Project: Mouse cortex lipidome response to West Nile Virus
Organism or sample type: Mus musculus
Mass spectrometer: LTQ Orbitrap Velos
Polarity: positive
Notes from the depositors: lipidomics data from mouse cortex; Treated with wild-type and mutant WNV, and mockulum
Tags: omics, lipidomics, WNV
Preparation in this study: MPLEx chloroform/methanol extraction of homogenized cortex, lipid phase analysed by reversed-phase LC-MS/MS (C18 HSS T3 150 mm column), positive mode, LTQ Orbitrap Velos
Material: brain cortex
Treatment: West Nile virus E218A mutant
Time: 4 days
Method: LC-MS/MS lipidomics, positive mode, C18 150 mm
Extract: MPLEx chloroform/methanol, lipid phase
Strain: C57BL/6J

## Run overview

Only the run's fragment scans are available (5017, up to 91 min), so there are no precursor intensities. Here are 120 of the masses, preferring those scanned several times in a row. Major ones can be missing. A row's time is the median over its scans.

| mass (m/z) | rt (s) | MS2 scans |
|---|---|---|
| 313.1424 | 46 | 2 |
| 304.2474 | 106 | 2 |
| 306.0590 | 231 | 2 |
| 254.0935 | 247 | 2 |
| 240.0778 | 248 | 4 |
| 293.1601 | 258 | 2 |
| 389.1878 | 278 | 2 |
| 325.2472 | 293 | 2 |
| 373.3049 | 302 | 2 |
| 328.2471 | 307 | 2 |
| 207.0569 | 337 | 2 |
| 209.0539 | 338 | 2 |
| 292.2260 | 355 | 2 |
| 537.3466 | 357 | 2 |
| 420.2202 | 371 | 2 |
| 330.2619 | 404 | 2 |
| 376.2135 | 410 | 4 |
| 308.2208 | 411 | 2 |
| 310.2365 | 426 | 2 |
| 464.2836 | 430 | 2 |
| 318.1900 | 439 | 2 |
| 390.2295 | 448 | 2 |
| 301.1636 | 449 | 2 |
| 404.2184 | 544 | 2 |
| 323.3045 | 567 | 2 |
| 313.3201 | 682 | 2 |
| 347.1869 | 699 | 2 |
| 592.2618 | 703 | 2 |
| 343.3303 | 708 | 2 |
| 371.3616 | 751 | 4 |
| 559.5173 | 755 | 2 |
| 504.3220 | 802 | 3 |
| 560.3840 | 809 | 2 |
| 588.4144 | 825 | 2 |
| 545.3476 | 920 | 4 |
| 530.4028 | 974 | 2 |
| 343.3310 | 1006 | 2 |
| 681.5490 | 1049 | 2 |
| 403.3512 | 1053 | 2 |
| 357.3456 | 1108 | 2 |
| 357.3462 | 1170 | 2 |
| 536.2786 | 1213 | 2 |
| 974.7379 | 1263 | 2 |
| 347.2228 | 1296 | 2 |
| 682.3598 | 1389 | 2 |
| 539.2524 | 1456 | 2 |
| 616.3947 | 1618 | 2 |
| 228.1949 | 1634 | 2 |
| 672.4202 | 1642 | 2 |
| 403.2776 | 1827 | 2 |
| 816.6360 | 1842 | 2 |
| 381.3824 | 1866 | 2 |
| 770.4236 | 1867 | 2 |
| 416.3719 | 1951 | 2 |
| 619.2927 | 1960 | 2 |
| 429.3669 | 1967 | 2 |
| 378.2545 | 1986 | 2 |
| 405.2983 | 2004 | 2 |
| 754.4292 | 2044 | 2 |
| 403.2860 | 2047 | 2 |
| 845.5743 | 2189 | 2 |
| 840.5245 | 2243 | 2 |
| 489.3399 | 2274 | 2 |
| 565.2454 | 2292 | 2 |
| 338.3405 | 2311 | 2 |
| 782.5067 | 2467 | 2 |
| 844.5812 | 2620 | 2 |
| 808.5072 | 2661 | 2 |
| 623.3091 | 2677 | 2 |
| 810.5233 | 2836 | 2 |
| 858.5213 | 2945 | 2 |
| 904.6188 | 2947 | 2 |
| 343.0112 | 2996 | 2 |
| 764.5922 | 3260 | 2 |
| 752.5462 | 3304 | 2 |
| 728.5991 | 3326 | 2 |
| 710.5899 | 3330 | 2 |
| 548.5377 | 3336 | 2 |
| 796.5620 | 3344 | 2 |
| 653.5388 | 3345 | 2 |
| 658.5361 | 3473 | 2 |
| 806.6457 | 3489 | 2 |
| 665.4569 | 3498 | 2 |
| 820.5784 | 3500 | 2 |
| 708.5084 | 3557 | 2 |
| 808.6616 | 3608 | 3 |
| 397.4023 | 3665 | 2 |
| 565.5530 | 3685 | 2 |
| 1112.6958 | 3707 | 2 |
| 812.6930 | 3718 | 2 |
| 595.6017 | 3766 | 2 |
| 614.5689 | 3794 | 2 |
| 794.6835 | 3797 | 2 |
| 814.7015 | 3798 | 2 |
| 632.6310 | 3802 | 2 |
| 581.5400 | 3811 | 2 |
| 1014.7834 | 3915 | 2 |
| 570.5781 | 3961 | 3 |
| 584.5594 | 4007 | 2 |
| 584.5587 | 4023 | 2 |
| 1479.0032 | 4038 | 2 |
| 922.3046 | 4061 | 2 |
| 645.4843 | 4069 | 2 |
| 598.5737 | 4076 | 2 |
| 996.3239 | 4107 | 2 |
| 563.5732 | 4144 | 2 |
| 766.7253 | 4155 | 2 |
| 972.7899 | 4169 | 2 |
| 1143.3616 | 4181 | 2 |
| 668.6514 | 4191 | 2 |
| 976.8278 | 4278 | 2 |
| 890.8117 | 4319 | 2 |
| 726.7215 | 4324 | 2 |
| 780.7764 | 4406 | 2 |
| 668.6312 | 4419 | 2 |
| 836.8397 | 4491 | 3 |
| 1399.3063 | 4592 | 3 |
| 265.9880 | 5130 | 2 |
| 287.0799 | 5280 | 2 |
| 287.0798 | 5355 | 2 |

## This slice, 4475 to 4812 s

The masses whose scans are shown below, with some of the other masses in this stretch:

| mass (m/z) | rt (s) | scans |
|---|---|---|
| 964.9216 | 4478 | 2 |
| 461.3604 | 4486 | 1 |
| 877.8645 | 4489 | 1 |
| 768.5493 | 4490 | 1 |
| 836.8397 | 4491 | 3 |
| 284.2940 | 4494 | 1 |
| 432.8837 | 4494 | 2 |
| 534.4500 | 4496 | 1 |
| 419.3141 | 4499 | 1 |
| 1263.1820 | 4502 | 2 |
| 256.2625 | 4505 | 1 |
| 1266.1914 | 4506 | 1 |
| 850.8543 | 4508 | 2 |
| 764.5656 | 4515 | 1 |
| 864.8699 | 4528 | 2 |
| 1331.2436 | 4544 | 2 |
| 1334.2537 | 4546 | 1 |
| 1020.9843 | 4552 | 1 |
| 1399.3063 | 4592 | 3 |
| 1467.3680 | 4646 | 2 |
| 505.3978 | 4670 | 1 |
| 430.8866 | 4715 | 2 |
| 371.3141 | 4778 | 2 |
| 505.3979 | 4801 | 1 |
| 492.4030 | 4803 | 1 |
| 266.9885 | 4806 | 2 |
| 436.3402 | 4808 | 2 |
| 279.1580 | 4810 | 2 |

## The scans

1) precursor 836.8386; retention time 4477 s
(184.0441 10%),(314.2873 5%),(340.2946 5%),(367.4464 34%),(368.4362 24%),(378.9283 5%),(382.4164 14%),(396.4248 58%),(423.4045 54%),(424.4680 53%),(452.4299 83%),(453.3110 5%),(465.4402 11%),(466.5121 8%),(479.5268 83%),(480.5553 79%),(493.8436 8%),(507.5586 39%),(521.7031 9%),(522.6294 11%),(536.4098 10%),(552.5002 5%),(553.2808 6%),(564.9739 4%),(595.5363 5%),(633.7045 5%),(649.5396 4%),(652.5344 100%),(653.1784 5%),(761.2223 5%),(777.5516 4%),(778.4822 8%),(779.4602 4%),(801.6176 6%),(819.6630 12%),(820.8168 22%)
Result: Best ion formula, uncertain: C54H110NO4+. This scan alone may not settle the call. Much of the strong signal is not assigned to this ion.

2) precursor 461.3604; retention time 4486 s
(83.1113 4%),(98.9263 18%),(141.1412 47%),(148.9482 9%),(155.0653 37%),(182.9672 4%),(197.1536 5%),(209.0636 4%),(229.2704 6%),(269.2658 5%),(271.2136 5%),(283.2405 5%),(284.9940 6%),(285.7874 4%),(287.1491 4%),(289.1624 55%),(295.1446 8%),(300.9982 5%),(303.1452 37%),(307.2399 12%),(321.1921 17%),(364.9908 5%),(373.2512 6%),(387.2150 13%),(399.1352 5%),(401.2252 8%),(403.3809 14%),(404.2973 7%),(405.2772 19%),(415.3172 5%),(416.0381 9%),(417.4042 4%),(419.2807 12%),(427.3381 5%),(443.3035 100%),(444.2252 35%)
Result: Best ion formula, uncertain: C29H49O4+. This scan alone may not settle the call. Much of the strong signal is not assigned to this ion.

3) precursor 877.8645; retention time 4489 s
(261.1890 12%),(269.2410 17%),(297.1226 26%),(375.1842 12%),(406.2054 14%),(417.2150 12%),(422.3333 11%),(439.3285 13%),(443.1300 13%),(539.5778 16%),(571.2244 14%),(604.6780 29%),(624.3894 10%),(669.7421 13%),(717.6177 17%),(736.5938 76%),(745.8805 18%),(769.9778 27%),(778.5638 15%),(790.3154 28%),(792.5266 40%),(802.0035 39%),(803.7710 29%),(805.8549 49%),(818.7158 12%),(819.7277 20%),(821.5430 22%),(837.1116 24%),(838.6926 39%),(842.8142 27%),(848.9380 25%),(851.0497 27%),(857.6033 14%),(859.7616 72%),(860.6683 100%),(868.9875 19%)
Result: Best ion formula, uncertain: C56H113N2O4+. This ion alone may not settle the call.

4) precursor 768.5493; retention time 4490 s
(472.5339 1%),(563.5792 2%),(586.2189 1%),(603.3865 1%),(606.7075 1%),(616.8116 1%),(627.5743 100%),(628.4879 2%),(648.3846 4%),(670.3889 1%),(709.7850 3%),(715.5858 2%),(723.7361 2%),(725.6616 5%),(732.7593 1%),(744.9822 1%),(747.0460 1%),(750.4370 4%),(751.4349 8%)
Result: Best ion formula, uncertain: C43H79NO8P+. This scan alone may not settle the call.

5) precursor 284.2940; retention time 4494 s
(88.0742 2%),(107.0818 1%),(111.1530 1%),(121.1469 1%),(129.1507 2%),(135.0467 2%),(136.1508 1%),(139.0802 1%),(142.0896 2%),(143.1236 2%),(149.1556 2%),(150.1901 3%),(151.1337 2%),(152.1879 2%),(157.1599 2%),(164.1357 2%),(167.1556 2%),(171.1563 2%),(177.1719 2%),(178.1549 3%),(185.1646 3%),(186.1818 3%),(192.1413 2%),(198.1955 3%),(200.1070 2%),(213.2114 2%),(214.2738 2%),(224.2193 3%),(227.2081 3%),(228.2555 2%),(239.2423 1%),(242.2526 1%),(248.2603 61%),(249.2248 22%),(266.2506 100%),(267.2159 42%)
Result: Best ion formula, uncertain: C18H38NO+. Much of the strong signal is not assigned to this ion.

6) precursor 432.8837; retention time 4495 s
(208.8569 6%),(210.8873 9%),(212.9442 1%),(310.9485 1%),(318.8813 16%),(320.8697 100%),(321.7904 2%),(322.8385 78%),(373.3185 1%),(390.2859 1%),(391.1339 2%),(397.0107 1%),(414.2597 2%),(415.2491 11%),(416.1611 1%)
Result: Likely inorganic or metal-containing ion. This scan alone may not settle the call. (p = 0.78)

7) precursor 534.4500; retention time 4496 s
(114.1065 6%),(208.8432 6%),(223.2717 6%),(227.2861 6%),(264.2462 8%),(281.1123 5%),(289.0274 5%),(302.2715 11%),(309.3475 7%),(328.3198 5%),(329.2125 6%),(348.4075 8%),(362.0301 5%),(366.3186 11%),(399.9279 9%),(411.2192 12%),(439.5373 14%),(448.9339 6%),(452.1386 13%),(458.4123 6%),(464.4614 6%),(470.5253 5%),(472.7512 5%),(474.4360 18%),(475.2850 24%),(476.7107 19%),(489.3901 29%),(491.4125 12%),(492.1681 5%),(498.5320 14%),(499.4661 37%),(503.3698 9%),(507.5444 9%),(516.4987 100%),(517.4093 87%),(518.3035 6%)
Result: Best ion formula, uncertain: C33H60NO4+. This scan alone may not settle the call.

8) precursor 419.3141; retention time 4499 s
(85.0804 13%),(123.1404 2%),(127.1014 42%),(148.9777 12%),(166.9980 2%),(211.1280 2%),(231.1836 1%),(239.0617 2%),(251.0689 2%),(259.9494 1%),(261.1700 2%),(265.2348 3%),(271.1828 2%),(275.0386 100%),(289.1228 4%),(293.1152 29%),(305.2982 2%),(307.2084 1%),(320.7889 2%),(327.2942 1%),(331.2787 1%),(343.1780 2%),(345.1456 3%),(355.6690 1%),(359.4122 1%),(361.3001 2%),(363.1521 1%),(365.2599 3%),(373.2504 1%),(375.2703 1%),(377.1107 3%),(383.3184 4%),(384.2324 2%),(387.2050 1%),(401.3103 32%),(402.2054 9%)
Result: Best ion formula, uncertain: C26H43O4+. Much of the strong signal is not assigned to this ion.

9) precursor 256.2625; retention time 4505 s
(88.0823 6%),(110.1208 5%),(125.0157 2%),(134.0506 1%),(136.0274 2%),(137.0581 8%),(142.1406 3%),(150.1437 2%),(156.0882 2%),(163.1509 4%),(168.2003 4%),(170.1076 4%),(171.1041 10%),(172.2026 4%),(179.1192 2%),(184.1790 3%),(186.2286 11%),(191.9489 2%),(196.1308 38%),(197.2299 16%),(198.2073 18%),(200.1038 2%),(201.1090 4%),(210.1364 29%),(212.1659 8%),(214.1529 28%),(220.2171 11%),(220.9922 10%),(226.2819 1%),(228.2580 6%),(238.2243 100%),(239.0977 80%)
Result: Best ion formula, uncertain: C16H34NO+. Much of the strong signal is not assigned to this ion.

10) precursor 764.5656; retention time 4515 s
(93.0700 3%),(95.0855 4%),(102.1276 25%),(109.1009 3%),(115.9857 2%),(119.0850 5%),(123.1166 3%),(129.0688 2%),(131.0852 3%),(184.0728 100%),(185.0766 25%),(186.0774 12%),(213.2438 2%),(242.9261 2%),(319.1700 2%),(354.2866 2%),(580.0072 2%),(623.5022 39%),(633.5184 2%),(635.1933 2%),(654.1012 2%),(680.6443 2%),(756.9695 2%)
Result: Small ions: 119.0850 C9H11+, 102.1276 C6H16N+.

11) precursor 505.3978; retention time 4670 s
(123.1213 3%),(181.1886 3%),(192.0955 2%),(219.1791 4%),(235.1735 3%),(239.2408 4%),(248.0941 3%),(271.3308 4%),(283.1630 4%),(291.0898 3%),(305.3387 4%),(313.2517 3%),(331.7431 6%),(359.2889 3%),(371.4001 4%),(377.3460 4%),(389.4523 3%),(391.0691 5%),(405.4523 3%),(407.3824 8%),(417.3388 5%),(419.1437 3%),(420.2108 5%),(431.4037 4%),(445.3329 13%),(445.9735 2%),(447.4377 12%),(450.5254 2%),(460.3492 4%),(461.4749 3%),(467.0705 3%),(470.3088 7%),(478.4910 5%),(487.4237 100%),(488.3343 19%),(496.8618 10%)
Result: Best ion formula, uncertain: C30H53N2O4+. This scan alone may not settle the call. Much of the strong signal is not assigned to this ion.

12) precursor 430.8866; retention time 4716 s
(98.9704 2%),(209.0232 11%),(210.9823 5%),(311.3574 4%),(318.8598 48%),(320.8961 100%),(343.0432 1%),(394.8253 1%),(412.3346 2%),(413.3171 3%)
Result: Likely inorganic or metal-containing ion. (p = 0.65)

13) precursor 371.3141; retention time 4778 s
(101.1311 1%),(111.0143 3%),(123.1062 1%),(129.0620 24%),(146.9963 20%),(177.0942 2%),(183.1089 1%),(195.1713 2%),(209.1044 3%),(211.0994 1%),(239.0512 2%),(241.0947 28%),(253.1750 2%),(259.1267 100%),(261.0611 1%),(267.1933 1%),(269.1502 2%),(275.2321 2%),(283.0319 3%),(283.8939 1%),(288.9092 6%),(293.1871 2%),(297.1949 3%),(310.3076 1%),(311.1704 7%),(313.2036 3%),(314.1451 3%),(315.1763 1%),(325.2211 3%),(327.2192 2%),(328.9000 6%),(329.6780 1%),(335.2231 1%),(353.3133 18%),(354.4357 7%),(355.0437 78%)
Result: The ion is C22H43O4+. This scan alone may not settle the call. Much of the strong signal is not assigned to this ion.

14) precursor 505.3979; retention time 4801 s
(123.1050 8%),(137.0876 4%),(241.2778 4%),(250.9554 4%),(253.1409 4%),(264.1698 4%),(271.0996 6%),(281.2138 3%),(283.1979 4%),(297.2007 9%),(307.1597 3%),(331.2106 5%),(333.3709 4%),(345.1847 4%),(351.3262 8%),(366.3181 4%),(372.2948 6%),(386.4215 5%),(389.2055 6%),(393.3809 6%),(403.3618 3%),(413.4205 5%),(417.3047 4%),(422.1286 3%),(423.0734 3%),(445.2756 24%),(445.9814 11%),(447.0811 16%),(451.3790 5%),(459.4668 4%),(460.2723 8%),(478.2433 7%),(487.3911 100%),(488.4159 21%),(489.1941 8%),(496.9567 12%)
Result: Best ion formula, uncertain: C30H53N2O4+.

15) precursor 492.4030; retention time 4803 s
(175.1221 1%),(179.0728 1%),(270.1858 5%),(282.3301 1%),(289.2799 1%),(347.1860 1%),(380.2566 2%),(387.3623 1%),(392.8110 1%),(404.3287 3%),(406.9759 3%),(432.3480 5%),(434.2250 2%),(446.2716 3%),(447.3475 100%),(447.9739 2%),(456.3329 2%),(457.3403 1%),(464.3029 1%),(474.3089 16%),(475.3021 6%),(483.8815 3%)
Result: Precursor loses C2H7N to 447.3475. Candidate ion formulas, none certain: C30H54NO4+, score 0.64. If right, neutral C30H53NO4, [M+H]+. Under C30H54NO4+: assigned product ions: 447.3475 C28H47O4+, 432.3480 C27H46NO3+, 270.1858 C18H24NO+.

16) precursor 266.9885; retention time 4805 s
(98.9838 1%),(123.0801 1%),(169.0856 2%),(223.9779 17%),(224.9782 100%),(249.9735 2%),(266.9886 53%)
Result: Likely inorganic or metal-containing ion. (p = 0.80)

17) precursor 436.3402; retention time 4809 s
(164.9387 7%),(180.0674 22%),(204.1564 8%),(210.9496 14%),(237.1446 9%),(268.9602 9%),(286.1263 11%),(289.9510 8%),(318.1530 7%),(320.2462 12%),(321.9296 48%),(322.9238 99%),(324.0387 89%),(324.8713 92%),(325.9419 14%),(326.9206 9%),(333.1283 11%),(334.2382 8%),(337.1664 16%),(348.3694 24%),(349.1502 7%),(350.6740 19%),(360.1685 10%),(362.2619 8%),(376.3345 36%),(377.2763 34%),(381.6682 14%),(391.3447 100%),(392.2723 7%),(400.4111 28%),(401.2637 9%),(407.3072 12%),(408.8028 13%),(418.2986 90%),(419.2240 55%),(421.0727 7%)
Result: Best ion formula, uncertain: C26H46NO4+. Much of the strong signal is not assigned to this ion.

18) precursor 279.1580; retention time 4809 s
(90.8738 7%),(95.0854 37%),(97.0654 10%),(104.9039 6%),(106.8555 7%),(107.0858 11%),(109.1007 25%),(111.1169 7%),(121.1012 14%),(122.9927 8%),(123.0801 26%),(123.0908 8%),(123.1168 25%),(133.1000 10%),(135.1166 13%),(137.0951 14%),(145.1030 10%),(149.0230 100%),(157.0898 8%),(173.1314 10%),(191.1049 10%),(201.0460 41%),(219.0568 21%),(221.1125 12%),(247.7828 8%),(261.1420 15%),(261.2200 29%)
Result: Ion C16H23O4+, likely [M+H]+ of C16H22O4; structure open. (p = 0.96).
Fragment ions:
- m/z 95.0854 C7H11+
- m/z 97.0654 C6H9O+
- m/z 107.0858 C8H11+
- m/z 109.1007 C8H13+
- m/z 111.1169 C8H15+
- m/z 121.1012 C9H13+
- m/z 123.0801 C8H11O+
- m/z 123.1168 C9H15+
- m/z 133.1000 C10H13+
- m/z 135.1166 C10H15+
- m/z 137.0951 C9H13O+
- m/z 149.0230 C8H5O3+
- m/z 173.1314 C13H17+

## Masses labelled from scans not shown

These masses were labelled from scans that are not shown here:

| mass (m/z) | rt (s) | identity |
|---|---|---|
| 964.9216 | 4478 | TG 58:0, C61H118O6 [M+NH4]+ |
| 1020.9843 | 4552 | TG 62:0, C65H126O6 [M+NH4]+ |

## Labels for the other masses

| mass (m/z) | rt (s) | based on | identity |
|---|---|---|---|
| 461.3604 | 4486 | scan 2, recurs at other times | tentatively C29H49O4+ (the spectrum may be mixed) (perhaps background, or a peak's tail) |
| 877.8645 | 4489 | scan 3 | tentatively C56H113N2O4+ |
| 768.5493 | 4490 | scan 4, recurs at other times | tentatively C43H79NO8P+ (perhaps background, or a peak's tail) |
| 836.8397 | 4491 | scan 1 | tentatively C54H110NO4+ (the spectrum may be mixed) |
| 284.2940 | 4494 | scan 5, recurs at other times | tentatively C18H38NO+ (the spectrum may be mixed) (perhaps background, or a peak's tail) |
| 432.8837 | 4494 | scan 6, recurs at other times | probably an inorganic or metal-containing ion (perhaps background, or a peak's tail) |
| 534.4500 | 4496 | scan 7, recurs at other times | tentatively C33H60NO4+ (perhaps background, or a peak's tail) |
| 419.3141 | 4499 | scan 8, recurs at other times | tentatively C26H43O4+ (the spectrum may be mixed) (perhaps background, or a peak's tail) |
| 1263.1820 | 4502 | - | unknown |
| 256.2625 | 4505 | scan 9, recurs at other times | tentatively C16H34NO+ (the spectrum may be mixed) (perhaps background, or a peak's tail) |
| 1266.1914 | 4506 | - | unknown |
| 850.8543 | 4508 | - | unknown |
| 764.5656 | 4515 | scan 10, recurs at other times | unknown (perhaps background, or a peak's tail) |
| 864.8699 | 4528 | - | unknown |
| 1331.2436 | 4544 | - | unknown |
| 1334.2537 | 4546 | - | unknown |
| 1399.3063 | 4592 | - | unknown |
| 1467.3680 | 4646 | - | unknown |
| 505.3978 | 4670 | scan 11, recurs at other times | tentatively C30H53N2O4+ (the spectrum may be mixed) (perhaps background, or a peak's tail) |
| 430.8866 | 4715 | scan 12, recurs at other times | probably an inorganic or metal-containing ion (perhaps background, or a peak's tail) |
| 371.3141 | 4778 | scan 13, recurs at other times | probably C22H43O4+ (the spectrum may be mixed) (perhaps background, or a peak's tail) |
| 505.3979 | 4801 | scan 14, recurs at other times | tentatively C30H53N2O4+ (perhaps background, or a peak's tail) |
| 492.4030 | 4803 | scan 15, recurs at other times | unknown (perhaps background, or a peak's tail) |
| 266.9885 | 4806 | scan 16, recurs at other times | probably an inorganic or metal-containing ion (perhaps background, or a peak's tail) |
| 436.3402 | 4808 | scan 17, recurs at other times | tentatively C26H46NO4+ (the spectrum may be mixed) (perhaps background, or a peak's tail) |
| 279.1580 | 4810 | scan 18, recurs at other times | probably C16H22O4 [M+H]+ (perhaps background, or a peak's tail) |